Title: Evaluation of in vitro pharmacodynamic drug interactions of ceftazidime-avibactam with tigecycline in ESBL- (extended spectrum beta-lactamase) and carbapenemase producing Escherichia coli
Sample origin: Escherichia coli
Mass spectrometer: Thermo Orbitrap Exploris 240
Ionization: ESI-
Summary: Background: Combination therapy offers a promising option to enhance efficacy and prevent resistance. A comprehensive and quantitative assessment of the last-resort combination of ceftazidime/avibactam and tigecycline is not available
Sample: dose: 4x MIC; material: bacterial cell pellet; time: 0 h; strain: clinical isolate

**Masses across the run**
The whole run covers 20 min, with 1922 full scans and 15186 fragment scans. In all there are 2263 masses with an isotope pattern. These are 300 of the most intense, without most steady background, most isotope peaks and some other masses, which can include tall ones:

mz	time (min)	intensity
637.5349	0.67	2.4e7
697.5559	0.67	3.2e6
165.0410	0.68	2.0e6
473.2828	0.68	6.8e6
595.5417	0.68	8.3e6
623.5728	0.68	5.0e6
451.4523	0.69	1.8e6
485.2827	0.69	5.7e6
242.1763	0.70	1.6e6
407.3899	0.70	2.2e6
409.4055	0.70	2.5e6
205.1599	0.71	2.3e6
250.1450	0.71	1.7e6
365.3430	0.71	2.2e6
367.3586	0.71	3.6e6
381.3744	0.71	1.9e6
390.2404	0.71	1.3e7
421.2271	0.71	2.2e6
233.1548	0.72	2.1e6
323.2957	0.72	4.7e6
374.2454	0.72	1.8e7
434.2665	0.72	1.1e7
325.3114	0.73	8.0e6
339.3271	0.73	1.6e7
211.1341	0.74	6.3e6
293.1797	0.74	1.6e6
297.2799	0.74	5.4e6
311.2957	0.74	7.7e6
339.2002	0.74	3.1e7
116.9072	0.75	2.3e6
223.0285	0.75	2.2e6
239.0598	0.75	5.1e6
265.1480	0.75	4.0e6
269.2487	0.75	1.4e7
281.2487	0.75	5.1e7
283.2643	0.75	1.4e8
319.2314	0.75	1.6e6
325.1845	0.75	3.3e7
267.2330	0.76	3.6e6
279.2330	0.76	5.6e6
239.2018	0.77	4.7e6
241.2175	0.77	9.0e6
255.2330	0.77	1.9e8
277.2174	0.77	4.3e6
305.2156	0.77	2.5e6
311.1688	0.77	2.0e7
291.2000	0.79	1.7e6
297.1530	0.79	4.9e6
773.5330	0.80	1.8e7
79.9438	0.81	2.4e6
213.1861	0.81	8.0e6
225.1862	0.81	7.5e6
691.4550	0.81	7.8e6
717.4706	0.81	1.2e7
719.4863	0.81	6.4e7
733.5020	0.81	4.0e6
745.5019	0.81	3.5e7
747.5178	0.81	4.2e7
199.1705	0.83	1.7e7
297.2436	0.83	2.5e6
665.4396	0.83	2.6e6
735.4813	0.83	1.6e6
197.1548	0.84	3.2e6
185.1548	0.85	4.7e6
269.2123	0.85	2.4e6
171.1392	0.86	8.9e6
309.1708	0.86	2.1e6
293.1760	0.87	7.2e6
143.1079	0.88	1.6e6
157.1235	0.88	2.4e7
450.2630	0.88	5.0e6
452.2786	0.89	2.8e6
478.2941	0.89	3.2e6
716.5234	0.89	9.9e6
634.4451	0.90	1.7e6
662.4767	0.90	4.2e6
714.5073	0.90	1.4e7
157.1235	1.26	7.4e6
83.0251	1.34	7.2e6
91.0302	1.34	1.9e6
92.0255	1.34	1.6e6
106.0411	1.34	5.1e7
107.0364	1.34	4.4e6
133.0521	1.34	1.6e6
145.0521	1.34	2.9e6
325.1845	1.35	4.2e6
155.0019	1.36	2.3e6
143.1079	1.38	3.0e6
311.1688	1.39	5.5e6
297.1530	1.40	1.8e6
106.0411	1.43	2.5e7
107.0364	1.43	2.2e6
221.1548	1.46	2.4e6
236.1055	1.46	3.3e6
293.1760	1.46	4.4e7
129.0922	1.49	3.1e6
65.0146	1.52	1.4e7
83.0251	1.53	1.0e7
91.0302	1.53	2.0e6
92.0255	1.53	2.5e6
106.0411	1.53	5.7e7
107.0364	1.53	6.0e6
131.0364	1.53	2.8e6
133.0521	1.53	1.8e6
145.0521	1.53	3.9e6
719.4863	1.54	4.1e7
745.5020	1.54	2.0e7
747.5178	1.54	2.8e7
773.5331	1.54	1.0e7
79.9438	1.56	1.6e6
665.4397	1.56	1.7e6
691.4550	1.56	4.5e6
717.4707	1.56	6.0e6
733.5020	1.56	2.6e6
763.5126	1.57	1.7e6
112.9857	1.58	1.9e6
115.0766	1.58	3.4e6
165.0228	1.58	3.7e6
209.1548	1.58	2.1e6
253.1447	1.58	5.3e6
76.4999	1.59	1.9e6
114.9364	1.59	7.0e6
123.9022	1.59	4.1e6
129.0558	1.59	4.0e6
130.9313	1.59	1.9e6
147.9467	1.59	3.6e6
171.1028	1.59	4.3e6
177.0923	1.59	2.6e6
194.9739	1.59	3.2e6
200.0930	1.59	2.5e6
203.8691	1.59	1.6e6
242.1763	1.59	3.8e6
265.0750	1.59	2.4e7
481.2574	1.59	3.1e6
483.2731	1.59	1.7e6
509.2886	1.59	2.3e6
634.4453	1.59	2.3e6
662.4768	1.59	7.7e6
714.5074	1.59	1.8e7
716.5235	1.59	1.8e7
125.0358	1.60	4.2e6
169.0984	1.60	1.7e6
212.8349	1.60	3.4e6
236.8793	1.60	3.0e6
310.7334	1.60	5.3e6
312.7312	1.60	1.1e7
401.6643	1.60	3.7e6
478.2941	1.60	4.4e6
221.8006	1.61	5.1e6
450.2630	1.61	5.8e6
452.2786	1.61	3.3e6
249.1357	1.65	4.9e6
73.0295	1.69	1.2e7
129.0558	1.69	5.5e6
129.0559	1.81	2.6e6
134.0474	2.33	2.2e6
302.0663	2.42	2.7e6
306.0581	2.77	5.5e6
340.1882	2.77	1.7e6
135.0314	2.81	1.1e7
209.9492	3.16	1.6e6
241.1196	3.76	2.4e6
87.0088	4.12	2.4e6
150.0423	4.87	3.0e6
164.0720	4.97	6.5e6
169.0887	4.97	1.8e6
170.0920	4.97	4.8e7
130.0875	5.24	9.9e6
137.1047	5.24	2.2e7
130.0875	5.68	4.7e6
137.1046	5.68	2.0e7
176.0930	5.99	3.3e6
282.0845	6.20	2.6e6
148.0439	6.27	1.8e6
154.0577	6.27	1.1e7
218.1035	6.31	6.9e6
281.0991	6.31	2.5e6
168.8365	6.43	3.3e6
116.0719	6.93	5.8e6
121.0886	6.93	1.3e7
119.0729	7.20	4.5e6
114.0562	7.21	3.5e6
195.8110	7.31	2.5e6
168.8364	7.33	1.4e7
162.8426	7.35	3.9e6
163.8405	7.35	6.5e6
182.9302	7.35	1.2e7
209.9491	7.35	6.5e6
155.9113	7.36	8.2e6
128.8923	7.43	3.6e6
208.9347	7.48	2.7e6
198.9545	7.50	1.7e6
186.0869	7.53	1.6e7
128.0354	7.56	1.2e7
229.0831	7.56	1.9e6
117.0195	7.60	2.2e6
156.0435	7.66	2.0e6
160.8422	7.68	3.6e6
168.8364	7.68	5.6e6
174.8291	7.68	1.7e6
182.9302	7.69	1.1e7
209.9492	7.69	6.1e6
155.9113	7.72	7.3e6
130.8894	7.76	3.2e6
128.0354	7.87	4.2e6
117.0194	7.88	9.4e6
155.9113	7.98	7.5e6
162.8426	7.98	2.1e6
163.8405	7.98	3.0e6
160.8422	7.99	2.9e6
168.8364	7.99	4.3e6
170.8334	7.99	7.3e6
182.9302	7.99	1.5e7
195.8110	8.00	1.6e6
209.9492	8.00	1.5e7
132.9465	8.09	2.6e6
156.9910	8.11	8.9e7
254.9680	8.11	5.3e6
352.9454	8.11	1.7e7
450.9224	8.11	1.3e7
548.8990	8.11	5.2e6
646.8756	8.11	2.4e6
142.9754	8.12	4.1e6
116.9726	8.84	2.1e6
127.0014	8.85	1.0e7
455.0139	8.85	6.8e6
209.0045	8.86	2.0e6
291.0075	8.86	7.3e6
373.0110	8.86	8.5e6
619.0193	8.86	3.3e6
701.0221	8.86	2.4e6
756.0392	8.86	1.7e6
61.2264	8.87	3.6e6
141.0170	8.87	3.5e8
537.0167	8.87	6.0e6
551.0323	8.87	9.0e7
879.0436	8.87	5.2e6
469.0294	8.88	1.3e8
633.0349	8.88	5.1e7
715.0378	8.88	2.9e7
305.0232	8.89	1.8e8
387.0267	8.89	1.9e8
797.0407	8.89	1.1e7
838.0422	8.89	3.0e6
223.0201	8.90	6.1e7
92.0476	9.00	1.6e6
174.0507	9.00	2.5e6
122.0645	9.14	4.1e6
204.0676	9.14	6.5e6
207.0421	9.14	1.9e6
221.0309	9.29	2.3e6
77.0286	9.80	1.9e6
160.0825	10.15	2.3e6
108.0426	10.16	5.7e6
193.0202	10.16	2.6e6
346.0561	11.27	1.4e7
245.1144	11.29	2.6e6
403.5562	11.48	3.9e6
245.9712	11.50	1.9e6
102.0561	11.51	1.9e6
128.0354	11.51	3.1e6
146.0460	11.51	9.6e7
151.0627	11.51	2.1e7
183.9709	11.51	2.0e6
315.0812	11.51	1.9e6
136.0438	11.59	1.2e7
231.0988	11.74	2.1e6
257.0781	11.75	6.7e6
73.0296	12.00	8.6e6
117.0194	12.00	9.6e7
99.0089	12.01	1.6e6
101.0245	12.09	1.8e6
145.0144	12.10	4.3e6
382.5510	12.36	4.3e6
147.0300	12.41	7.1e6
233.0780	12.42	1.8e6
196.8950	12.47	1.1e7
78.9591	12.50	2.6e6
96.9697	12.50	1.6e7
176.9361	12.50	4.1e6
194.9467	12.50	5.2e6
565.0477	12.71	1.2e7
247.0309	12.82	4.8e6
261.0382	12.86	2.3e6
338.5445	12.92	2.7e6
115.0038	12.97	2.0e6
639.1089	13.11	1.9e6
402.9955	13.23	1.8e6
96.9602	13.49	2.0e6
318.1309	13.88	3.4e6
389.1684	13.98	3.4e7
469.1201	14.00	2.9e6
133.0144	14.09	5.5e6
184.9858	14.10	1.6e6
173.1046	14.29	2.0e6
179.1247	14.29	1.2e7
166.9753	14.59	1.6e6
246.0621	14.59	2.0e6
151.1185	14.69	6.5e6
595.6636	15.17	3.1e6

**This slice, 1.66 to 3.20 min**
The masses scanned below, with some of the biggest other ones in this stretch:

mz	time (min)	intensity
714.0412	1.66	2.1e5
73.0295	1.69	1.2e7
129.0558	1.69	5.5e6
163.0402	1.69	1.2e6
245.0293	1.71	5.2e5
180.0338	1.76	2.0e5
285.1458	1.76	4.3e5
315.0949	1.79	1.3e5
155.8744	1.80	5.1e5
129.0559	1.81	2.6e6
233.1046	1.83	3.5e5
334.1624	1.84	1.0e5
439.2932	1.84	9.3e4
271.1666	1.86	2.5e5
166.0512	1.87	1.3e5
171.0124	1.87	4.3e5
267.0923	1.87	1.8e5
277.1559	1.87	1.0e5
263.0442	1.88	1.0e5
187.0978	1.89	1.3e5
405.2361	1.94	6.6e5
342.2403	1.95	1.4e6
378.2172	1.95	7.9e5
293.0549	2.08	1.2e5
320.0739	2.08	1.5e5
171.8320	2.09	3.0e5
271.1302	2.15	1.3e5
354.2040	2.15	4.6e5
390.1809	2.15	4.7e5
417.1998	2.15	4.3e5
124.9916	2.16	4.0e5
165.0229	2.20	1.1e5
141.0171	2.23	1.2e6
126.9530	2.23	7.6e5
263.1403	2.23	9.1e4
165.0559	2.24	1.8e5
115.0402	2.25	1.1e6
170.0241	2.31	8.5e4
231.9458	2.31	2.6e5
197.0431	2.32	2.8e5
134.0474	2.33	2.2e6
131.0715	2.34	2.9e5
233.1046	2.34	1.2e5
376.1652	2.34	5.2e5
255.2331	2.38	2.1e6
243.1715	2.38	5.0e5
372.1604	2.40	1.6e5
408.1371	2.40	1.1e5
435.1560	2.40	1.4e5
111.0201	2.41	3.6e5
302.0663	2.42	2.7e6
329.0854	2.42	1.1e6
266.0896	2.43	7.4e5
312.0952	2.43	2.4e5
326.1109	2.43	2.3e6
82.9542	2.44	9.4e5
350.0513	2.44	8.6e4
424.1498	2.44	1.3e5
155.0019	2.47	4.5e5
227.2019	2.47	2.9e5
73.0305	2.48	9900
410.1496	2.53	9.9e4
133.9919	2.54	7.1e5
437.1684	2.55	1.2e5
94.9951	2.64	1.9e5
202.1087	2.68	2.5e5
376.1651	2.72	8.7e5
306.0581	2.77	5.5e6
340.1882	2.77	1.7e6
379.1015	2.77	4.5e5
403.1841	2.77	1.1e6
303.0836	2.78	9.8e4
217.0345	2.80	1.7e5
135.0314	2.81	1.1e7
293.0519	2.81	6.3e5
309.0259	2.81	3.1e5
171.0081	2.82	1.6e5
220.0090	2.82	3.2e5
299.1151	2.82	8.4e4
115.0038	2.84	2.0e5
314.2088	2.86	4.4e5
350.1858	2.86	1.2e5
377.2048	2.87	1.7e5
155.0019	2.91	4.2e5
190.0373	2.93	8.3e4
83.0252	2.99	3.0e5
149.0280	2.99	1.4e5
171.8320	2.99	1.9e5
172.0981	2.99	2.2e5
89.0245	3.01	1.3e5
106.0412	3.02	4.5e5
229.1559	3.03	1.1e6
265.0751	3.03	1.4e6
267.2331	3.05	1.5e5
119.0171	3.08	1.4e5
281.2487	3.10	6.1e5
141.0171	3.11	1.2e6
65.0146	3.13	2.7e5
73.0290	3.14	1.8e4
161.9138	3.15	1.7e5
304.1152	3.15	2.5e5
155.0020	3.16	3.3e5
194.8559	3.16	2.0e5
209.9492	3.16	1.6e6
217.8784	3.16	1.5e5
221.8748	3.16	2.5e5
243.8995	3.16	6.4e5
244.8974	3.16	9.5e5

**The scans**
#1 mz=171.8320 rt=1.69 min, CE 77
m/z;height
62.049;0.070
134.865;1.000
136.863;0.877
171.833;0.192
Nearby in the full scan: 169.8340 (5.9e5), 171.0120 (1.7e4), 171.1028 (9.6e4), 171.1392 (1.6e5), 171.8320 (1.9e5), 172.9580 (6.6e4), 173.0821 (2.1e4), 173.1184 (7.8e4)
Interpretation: Reads as inorganic or metal-containing ion. Confidence 0.80.

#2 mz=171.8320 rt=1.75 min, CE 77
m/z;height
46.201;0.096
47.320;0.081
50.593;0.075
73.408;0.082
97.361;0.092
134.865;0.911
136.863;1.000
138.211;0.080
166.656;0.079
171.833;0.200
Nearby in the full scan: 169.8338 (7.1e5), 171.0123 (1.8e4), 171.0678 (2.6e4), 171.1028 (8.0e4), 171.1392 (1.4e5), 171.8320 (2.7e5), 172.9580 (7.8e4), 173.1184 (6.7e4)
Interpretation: Reads as inorganic or metal-containing ion. This scan alone may not settle the call. Confidence 0.78.

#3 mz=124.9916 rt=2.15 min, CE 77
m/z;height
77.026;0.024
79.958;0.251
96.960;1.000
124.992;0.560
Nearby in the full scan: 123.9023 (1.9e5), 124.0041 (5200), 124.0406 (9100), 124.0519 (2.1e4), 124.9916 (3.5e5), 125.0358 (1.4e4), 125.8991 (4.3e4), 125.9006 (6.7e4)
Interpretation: Ion C2H5O4S-, likely [M-H]- of C2H6O4S; structure open. Confidence 0.94.
Peak assignments:
- 96.960: HO4S- (loss of C2H4)
- 124.992: precursor

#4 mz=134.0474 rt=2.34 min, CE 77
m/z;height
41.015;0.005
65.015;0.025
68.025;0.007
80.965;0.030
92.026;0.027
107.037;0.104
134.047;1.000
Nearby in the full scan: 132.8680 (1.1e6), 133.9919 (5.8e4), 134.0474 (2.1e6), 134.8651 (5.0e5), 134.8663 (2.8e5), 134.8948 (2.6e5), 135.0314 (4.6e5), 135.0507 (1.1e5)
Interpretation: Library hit: Adenine; C5H5N5; [M-H]-; Nc1ncnc2[nH]cnc12. Belongs to Imidazopyrimidines.
Peak assignments:
- 65.015: C3HN2- (loss of C2H3N3)
- 92.026: C4H2N3- (loss of CH2N2)
- 107.037: C4H3N4- (loss of HCN)
- 134.047: precursor

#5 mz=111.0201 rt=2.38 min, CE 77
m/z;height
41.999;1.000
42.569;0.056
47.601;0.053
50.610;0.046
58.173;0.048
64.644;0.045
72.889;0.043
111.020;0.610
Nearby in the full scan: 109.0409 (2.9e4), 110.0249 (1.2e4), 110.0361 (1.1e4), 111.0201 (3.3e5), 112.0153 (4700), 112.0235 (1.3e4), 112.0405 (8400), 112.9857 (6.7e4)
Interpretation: Composition C4H3N2O2-; not identified further. This scan alone may not settle the call. Confidence 0.98.
Peak assignments:
- 41.999: CNO- (loss of C3H3NO)
- 111.020: precursor

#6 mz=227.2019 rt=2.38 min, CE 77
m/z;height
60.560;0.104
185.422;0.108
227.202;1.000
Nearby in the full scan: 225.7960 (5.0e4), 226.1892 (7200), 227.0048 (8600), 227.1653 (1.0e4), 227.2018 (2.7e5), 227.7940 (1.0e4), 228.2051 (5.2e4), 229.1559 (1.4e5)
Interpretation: Best ion formula, uncertain: C14H27O2-. This scan alone may not settle the call.

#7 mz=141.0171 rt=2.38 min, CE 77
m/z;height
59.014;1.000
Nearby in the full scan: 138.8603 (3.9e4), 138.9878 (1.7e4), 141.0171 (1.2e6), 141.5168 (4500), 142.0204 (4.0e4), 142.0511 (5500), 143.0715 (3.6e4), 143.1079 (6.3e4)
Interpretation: Best ion formula, uncertain: C4H6NaO4-. Another ion of the same compound would help confirm this. Confidence 0.86.
Peak assignments:
- 59.014: C2H3O2- (loss of C2H3NaO2)

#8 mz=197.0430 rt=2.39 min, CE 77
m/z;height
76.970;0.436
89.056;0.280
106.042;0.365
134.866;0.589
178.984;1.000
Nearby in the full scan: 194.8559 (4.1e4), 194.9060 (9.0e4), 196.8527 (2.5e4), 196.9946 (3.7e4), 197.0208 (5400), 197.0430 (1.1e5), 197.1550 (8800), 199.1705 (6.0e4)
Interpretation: Appears at about the same time as scan 4, and together they fit one molecule, C5H5N5, as [M-H]- there and [M+NO3]- here. From this scan alone: Reads as inorganic or metal-containing ion. Confidence 0.80.

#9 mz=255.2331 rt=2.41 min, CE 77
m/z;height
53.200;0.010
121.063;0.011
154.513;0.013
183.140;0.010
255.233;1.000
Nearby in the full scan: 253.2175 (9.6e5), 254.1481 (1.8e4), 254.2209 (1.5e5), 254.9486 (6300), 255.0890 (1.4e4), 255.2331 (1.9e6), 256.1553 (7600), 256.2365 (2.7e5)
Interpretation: Composition C16H31O2-; not identified further. This scan alone may not settle the call.

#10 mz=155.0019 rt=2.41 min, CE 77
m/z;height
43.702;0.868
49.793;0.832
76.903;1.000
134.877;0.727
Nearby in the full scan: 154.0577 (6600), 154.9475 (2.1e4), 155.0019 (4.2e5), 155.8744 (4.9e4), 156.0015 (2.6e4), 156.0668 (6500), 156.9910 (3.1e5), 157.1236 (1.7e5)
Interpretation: Best ion formula, uncertain: C3H7O5S-. This scan alone may not settle the call. Much of the strong signal is not assigned to this ion.

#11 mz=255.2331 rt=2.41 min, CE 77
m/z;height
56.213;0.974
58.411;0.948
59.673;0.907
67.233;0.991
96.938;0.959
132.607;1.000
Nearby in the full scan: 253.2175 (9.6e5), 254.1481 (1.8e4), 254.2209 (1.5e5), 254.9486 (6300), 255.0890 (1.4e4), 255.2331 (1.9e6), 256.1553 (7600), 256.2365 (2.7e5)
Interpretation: Best ion formula, uncertain: C16H31O2-. This scan alone may not settle the call. Much of the strong signal is not assigned to this ion.

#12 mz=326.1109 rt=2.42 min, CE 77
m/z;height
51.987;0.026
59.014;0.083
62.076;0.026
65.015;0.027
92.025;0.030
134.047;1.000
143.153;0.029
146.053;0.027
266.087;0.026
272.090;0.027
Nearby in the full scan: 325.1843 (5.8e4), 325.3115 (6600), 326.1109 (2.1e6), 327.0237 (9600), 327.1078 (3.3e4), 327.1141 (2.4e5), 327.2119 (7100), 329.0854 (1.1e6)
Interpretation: Likely Adenosine, Nc1ncnc2c1ncn2C1OC(CO)C(O)C1O (C10H13N5O4, [M+CH3COO]-). Confidence 0.71. Class: Purine nucleosides.
Peak assignments:
- 59.014: C2H3O2-
- 134.047: C5H4N5- deprotonated adenine
Candidates for C10H13N5O4 [M+CH3COO]-, with the chance of each:
- Adenosine, Nc1ncnc2c1ncn2C1OC(CO)C(O)C1O (0.71)
- not listed (0.29)

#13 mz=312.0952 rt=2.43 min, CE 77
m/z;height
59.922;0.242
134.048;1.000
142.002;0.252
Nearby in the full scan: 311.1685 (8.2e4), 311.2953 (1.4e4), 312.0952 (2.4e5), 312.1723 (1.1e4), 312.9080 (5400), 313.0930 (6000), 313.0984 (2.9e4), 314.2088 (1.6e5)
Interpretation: Comes out with scan 12, and the two masses fit one molecule, C10H13N5O4, as [M+CH3COO]- there and [M+HCOO]- here. So this ion is probably C11H14N5O6-.
Peak assignments:
- 134.048: C5H4N5-

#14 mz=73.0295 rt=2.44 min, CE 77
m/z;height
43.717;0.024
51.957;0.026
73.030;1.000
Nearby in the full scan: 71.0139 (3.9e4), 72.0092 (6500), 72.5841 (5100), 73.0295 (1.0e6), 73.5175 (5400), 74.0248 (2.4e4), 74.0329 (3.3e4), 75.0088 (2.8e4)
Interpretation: Best ion formula, uncertain: C3H5O2-. This scan alone may not settle the call.

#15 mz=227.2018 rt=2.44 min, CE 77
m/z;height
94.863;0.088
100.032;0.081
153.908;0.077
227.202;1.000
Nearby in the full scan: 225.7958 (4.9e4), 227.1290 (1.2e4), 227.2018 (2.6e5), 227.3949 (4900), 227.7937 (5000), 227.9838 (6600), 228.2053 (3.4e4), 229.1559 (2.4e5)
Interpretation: Best ion formula, uncertain: C14H27O2-.

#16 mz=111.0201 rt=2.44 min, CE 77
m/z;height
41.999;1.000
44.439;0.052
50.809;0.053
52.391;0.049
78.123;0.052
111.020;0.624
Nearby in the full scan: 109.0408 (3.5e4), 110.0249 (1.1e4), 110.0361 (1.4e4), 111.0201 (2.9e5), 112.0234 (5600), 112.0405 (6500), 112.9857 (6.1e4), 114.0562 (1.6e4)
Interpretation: Composition C4H3N2O2-; not identified further. This scan alone may not settle the call. Confidence 0.98.
Peak assignments:
- 41.999: CNO- (loss of C3H3NO)
- 111.020: precursor

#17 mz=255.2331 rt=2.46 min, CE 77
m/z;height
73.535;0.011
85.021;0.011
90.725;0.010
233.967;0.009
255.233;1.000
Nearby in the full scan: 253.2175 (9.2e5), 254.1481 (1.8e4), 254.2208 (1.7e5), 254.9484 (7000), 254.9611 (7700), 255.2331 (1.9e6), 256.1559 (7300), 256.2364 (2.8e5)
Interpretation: Composition C16H31O2-; not identified further. This scan alone may not settle the call.

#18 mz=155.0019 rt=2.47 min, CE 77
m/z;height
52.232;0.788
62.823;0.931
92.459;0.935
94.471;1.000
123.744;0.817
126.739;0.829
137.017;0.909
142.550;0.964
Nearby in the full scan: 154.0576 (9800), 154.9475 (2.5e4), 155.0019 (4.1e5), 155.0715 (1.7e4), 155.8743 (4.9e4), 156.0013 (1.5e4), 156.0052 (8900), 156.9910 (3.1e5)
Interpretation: Best ion formula, uncertain: C3H7O5S-. This scan alone may not settle the call. Much of the strong signal is not assigned to this ion.

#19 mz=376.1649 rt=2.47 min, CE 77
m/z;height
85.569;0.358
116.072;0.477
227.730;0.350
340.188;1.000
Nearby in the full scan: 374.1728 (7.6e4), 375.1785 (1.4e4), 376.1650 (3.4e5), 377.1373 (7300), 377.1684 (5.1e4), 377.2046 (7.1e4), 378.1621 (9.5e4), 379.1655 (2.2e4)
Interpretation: Ion C16H27ClN3O5-, likely [M+Cl]- of C16H27N3O5; structure open. Another ion of the same compound would help confirm this. Confidence 0.91.
Peak assignments:
- 116.072: C5H10NO2-
- 340.188: C16H26N3O5- (loss of HCl)

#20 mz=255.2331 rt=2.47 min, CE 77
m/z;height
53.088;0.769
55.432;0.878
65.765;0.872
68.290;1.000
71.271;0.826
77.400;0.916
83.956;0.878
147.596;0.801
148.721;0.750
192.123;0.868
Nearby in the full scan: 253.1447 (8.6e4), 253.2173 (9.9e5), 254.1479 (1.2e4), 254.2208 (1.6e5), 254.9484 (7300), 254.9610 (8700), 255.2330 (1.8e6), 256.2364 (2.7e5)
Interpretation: Composition C16H31O2-; not identified further. This scan alone may not settle the call. Much of the strong signal is not assigned to this ion.

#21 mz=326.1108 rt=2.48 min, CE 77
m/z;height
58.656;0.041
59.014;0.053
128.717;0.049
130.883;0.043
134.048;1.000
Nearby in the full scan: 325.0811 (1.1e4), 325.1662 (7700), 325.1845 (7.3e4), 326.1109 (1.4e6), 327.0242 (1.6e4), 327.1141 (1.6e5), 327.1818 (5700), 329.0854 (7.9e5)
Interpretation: Likely Adenosine, Nc1ncnc2c1ncn2C1OC(CO)C(O)C1O (C10H13N5O4, [M+CH3COO]-). Confidence 0.72. Class: Purine nucleosides.
Peak assignments:
- 59.014: C2H3O2-
- 134.048: C5H4N5- deprotonated adenine
Candidates for C10H13N5O4 [M+CH3COO]-, with the chance of each:
- Adenosine, Nc1ncnc2c1ncn2C1OC(CO)C(O)C1O (0.72)
- not listed (0.28)

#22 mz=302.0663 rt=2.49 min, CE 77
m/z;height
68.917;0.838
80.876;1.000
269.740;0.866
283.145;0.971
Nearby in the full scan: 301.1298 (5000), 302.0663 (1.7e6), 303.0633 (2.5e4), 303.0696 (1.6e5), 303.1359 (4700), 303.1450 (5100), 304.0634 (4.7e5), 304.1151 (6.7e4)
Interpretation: Elutes with scan 12, and together they fit one molecule, C10H13N5O4, as [M+CH3COO]- there and [M+Cl]- here. The ion is then C10H13ClN5O4-.

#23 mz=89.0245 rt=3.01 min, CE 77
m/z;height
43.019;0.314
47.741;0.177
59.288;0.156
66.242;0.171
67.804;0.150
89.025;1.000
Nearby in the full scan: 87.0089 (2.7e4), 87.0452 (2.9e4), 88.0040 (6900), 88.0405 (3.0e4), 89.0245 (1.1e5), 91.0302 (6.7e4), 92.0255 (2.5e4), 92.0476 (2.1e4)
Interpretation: Composition C3H5O3-; not identified further. This scan alone may not settle the call.

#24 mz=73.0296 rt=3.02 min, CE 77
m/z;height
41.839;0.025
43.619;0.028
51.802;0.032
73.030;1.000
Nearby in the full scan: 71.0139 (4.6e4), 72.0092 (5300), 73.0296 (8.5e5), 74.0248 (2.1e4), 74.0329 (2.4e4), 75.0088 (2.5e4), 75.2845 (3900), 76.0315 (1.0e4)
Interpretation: Composition C3H5O2-; not identified further. This scan alone may not settle the call.

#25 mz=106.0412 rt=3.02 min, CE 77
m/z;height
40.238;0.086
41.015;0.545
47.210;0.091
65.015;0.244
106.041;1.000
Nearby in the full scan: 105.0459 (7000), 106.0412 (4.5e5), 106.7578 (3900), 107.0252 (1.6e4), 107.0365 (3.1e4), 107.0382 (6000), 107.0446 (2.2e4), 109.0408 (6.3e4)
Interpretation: Ion C5H4N3-, likely [M-H]- of C5H5N3; structure open. Confidence 0.89.
Peak assignments:
- 65.015: C3HN2- (loss of C2H3N)
- 106.041: precursor
Candidates for C5H5N3 [M-H]-, with the chance of each:
- 5-ethynyl-1H-imidazol-2-amine, C#Cc1cnc(N)[nH]1 (0.11)
- CC(CC#N)=NC#N (in silico) (0.04)
- not listed (0.85)

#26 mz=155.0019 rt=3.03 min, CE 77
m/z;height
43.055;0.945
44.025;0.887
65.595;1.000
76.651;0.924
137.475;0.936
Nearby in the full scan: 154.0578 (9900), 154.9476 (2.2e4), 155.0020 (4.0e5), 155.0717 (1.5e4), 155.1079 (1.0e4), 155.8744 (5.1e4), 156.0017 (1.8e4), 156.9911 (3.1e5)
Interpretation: Best ion formula, uncertain: C3H7O5S-. Another ion of the same compound would help confirm this. Much of the strong signal is not assigned to this ion.

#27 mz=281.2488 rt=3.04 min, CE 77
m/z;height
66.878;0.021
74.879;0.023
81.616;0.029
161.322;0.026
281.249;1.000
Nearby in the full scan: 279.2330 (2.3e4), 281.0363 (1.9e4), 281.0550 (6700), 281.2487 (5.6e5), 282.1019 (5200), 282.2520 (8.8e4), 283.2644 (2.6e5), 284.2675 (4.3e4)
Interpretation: Composition C18H33O2-; not identified further. This scan alone may not settle the call.

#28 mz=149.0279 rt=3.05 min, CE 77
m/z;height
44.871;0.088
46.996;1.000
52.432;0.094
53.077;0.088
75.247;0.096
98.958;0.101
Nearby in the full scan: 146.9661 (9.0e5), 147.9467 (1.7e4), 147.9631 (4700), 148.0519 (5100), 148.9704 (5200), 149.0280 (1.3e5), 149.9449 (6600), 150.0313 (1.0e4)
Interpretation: Tentatively 2-hydroxy-4-(methylthio)butanoate, CSCCC(O)C(=O)O (C5H10O3S, [M-H]-). Confidence 0.66.
Peak assignments:
- 46.996: CH3S-
Candidates for C5H10O3S [M-H]-, with the chance of each:
- 2-hydroxy-4-(methylthio)butanoate, CSCCC(O)C(=O)O (0.66)
- [4-(hydroxymethyl)-1,3-oxathiolan-5-yl]methanol, OCC1OCSC1CO (0.08)
- not listed (0.26)

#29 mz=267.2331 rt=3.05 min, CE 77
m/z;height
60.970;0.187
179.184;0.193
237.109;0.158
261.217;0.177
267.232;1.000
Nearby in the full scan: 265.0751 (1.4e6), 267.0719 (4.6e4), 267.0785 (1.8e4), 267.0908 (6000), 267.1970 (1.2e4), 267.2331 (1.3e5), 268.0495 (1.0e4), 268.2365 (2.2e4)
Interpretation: Best ion formula, uncertain: C17H31O2-.

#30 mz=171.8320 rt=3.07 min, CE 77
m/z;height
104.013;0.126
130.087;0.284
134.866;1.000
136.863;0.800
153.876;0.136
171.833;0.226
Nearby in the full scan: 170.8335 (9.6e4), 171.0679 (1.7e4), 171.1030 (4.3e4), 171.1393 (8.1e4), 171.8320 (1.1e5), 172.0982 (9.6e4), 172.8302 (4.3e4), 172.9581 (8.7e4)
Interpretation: Reads as inorganic or metal-containing ion. This scan alone may not settle the call. Confidence 0.78. The spectrum may be mixed.

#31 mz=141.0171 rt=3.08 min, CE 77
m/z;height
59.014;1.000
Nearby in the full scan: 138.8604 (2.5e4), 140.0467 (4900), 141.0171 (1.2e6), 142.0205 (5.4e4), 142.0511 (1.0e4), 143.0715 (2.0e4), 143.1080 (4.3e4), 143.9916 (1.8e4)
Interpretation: Best ion formula, uncertain: C4H6NaO4-. Another ion of the same compound would help confirm this. Confidence 0.84.
Peak assignments:
- 59.014: C2H3O2- (loss of C2H3NaO2)

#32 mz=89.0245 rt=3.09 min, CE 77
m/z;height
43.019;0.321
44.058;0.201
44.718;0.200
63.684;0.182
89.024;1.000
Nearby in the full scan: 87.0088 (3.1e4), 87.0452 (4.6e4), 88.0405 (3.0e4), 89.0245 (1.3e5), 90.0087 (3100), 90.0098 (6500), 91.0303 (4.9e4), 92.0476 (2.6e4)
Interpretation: Composition C3H5O3-; not identified further. This scan alone may not settle the call.

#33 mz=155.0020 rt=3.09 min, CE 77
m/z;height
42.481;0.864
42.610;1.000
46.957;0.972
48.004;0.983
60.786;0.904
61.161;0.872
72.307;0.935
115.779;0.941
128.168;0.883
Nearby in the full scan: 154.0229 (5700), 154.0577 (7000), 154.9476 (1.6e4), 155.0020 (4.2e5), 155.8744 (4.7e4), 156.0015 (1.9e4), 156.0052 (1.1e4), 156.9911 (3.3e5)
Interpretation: Best ion formula, uncertain: C3H7O5S-. This scan alone may not settle the call. Much of the strong signal is not assigned to this ion.

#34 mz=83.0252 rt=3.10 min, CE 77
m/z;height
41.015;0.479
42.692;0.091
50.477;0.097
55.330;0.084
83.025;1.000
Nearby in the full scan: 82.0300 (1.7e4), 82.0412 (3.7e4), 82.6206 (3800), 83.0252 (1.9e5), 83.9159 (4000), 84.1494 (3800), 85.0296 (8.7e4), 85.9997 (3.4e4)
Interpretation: Composition C3H3N2O-; not identified further. This scan alone may not settle the call. Confidence 0.98.
Candidates for C3H4N2O [M-H]-, with the chance of each:
- 1,3-Dihydroimidazol-2-one, O=c1[nH]cc[nH]1 (0.26)
- 4H-1,3-oxazol-5-imine, N=C1CN=CO1 (0.03)
- Cyanoacetamide, N#CCC(N)=O (0.03)
- not listed (0.68)

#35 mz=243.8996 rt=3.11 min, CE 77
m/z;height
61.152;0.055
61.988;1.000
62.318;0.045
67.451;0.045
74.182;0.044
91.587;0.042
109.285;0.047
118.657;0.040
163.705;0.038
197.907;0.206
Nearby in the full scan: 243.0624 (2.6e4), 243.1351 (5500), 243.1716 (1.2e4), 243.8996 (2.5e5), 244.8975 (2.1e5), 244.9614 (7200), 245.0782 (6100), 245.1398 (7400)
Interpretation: Reads as inorganic or metal-containing ion. This scan alone may not settle the call. Confidence 0.78.

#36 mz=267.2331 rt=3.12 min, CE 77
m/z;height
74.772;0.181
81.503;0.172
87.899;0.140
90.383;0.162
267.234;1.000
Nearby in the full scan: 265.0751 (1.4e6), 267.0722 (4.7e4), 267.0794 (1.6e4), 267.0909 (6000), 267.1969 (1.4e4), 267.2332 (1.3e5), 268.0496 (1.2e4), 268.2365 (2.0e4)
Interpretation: Best ion formula, uncertain: C17H31O2-. This scan alone may not settle the call.

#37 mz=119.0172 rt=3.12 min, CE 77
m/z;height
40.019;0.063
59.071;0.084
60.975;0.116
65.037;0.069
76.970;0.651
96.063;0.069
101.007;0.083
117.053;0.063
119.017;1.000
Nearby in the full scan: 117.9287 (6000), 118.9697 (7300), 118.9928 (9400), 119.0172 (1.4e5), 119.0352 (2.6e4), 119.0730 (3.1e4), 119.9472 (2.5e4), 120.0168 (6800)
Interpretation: Best ion formula, uncertain: C4H7O2S-. Confidence 0.81.
Peak assignments:
- 60.975: CHOS- (loss of C3H6O)
- 76.970: CHO2S- (loss of C3H6)
- 101.007: C4H5OS- (loss of H2O)
- 119.017: precursor

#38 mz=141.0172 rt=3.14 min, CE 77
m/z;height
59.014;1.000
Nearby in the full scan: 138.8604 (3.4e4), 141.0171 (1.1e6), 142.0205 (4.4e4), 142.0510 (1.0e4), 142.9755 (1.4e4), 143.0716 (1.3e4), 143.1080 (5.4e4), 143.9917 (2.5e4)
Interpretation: Best ion formula, uncertain: C4H6NaO4-. Another ion of the same compound would help confirm this. Confidence 0.77.
Peak assignments:
- 59.014: C2H3O2- (loss of C2H3NaO2)

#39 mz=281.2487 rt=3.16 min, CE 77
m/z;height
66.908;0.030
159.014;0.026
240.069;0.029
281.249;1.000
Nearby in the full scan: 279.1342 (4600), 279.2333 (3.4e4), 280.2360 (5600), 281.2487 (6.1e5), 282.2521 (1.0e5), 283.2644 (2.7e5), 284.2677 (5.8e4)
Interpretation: Composition C18H33O2-; not identified further. May be an in-source fragment.

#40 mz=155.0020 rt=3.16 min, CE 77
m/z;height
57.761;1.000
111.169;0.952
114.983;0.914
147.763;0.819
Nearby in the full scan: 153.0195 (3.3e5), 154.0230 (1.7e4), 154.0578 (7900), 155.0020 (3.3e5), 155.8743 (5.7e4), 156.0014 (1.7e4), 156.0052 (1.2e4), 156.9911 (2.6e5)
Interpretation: Best ion formula, uncertain: C3H7O5S-. This scan alone may not settle the call. Much of the strong signal is not assigned to this ion.

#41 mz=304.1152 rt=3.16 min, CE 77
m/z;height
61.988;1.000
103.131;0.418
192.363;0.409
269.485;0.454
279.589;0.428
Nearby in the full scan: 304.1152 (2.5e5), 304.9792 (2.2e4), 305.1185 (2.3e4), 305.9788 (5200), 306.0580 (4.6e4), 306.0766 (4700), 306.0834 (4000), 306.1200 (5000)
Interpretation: Best ion formula, uncertain: C11H18N3O7-. This scan alone may not settle the call. Much of the strong signal is not assigned to this ion.

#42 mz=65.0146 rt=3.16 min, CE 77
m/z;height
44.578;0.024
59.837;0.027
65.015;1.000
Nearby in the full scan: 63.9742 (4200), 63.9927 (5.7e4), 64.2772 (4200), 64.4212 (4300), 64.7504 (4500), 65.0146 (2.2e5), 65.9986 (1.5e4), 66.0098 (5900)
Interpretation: Best ion formula, uncertain: C3HN2-. This scan alone may not settle the call.

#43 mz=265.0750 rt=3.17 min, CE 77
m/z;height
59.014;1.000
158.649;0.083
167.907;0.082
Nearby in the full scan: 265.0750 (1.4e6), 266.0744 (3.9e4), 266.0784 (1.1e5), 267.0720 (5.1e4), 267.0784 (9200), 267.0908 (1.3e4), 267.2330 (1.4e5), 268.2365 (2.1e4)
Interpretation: Ion C10H17O6S-, likely [M-H]- of C10H18O6S; structure open. This scan alone may not settle the call. Confidence 0.74.
Peak assignments:
- 59.014: C2H3O2-

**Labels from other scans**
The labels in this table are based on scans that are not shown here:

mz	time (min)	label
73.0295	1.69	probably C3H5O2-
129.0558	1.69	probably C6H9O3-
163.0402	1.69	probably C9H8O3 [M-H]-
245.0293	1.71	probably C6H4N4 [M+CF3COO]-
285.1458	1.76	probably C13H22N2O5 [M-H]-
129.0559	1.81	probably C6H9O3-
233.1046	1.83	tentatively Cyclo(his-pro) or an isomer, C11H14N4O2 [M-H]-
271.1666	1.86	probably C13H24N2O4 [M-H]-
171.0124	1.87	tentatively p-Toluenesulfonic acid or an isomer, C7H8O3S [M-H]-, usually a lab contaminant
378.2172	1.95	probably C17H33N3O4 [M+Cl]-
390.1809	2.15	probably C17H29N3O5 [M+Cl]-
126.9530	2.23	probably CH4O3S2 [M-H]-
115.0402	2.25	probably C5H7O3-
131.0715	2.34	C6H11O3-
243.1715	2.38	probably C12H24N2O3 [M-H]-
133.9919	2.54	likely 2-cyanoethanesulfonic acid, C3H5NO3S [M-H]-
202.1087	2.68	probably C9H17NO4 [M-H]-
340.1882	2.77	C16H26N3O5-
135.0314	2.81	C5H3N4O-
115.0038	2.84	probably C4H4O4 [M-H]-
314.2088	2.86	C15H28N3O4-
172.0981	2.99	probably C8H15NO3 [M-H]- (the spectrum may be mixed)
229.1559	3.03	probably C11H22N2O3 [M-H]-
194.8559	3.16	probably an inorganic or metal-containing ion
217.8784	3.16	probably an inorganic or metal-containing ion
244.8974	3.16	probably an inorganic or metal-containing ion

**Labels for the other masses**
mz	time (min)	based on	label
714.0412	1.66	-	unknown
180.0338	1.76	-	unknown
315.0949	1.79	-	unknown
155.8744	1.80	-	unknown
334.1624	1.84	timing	probably [M+NO3]- of the molecule that gives 271.1666 (C13H24N2O4)
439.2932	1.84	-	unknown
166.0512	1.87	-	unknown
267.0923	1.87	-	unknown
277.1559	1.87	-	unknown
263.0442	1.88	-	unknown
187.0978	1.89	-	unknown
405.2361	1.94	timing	probably [M+NO3]- of the molecule that gives 378.2172 (C17H33N3O4)
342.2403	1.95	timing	probably [M-H]- of the molecule that gives 378.2172 (C17H33N3O4)
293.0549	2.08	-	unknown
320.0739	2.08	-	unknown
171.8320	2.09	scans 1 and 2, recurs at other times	probably an inorganic or metal-containing ion (perhaps background, or a peak's tail)
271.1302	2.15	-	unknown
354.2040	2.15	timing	probably [M-H]- of the molecule that gives 390.1809 (C17H29N3O5)
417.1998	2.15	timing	probably [M+NO3]- of the molecule that gives 390.1809 (C17H29N3O5)
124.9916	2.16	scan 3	probably C2H6O4S [M-H]-
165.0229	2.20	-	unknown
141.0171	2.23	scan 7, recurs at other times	tentatively C4H6NaO4- (perhaps background, or a peak's tail)
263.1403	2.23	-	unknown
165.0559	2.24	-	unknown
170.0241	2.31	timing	probably [M+Cl]- of the molecule that gives 134.0474 (putatively Adenine)
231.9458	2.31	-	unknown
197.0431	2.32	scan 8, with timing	probably [M+NO3]- of the molecule that gives 134.0474 (putatively Adenine)
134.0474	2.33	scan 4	putatively Adenine, C5H5N5 [M-H]-
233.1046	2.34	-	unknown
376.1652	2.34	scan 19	probably C16H27N3O5 [M+Cl]-
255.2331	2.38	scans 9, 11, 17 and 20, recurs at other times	probably C16H31O2- (perhaps background, or a peak's tail)
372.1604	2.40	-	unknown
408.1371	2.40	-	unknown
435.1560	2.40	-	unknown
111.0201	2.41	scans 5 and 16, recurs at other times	probably C4H3N2O2- (perhaps background, or a peak's tail)
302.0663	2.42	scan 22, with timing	probably [M+Cl]- of the molecule that gives 326.1109 (likely Adenosine)
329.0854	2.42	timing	probably [M+NO3]- of the molecule that gives 326.1109 (likely Adenosine)
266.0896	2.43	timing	probably [M-H]- of the molecule that gives 326.1109 (likely Adenosine)
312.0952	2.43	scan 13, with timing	probably [M+HCOO]- of the molecule that gives 326.1109 (likely Adenosine)
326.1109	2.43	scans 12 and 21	likely Adenosine, C10H13N5O4 [M+CH3COO]-
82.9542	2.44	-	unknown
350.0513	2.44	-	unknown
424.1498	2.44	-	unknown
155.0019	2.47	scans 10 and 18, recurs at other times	tentatively C3H7O5S- (the spectrum may be mixed) (perhaps background, or a peak's tail)
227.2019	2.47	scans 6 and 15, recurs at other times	tentatively C14H27O2- (perhaps background, or a peak's tail)
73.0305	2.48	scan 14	tentatively C3H5O2-
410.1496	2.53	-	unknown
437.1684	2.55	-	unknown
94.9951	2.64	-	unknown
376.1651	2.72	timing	probably [M+Cl]- of the molecule that gives 340.1882 (C16H27N3O5)
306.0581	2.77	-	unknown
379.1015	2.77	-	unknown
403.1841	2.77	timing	probably [M+NO3]- of the molecule that gives 340.1882 (C16H27N3O5)
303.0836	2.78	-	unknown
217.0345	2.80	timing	probably [M-H+CH3COONa]- of the molecule that gives 135.0314 (C5H4N4O)
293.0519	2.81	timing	probably [2M+Na-2H]- of the molecule that gives 135.0314 (C5H4N4O)
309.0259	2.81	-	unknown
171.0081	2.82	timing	probably [M+Cl]- of the molecule that gives 135.0314 (C5H4N4O)
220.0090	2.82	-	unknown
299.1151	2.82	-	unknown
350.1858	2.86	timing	probably [M+Cl]- of the molecule that gives 314.2088 (C15H29N3O4)
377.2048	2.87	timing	probably [M+NO3]- of the molecule that gives 314.2088 (C15H29N3O4)
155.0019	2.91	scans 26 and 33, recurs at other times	tentatively C3H7O5S- (the spectrum may be mixed) (perhaps background, or a peak's tail)
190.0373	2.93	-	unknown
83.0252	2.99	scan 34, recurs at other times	probably C3H3N2O- (perhaps background, or a peak's tail)
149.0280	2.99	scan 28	tentatively 2-hydroxy-4-(methylthio)butanoate, C5H10O3S [M-H]-
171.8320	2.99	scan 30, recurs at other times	probably an inorganic or metal-containing ion (perhaps background, or a peak's tail)
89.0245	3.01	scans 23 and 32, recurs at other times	probably C3H5O3- (perhaps background, or a peak's tail)
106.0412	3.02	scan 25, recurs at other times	probably C5H5N3 [M-H]- (perhaps background, or a peak's tail)
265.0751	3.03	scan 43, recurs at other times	probably C10H18O6S [M-H]- (perhaps background, or a peak's tail)
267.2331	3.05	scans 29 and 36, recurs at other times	tentatively C17H31O2- (perhaps background, or a peak's tail)
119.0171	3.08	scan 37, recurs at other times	tentatively C4H7O2S- (perhaps background, or a peak's tail)
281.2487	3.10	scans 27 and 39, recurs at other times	probably C18H33O2- (perhaps background, or a peak's tail)
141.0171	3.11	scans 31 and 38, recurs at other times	tentatively C4H6NaO4- (perhaps background, or a peak's tail)
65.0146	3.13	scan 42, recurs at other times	tentatively C3HN2- (perhaps background, or a peak's tail)
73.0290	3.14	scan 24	probably C3H5O2-
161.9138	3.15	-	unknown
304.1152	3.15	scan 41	tentatively C11H18N3O7- (the spectrum may be mixed)
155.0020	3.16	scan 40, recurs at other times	tentatively C3H7O5S- (the spectrum may be mixed) (perhaps background, or a peak's tail)
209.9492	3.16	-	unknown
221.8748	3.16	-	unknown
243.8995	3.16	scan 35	probably an inorganic or metal-containing ion

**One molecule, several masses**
- At 1.86 min, 2 masses probably come from one molecule, C13H24N2O4: 271.1666 [M-H]- and 334.1624 [M+NO3]-.
- At 1.95 min, 3 masses probably come from one molecule, C17H33N3O4: 378.2172 [M+Cl]-, 342.2403 [M-H]- and 405.2361 [M+NO3]-.
- At 2.15 min, 3 masses probably come from one molecule, C17H29N3O5: 390.1809 [M+Cl]-, 354.2040 [M-H]- and 417.1998 [M+NO3]-.
- At 2.33 min, 3 masses probably come from one molecule, putatively Adenine (C5H5N5): 134.0474 [M-H]-, 170.0241 [M+Cl]- and 197.0431 [M+NO3]-.
- At 2.43 min, 5 masses probably come from one molecule, likely Adenosine (C10H13N5O4): 326.1109 [M+CH3COO]-, 266.0896 [M-H]-, 312.0952 [M+HCOO]-, 302.0663 [M+Cl]- and 329.0854 [M+NO3]-.
- At 2.77 min, 3 masses probably come from one molecule, C16H27N3O5: 340.1882 [M-H]-, 376.1651 [M+Cl]- and 403.1841 [M+NO3]-.
- At 2.81 min, 4 masses probably come from one molecule, C5H4N4O: 135.0314 [M-H]-, 171.0081 [M+Cl]-, 217.0345 [M-H+CH3COONa]- and 293.0519 [2M+Na-2H]-.
- At 2.86 min, 3 masses probably come from one molecule, C15H29N3O4: 314.2088 [M-H]-, 350.1858 [M+Cl]- and 377.2048 [M+NO3]-.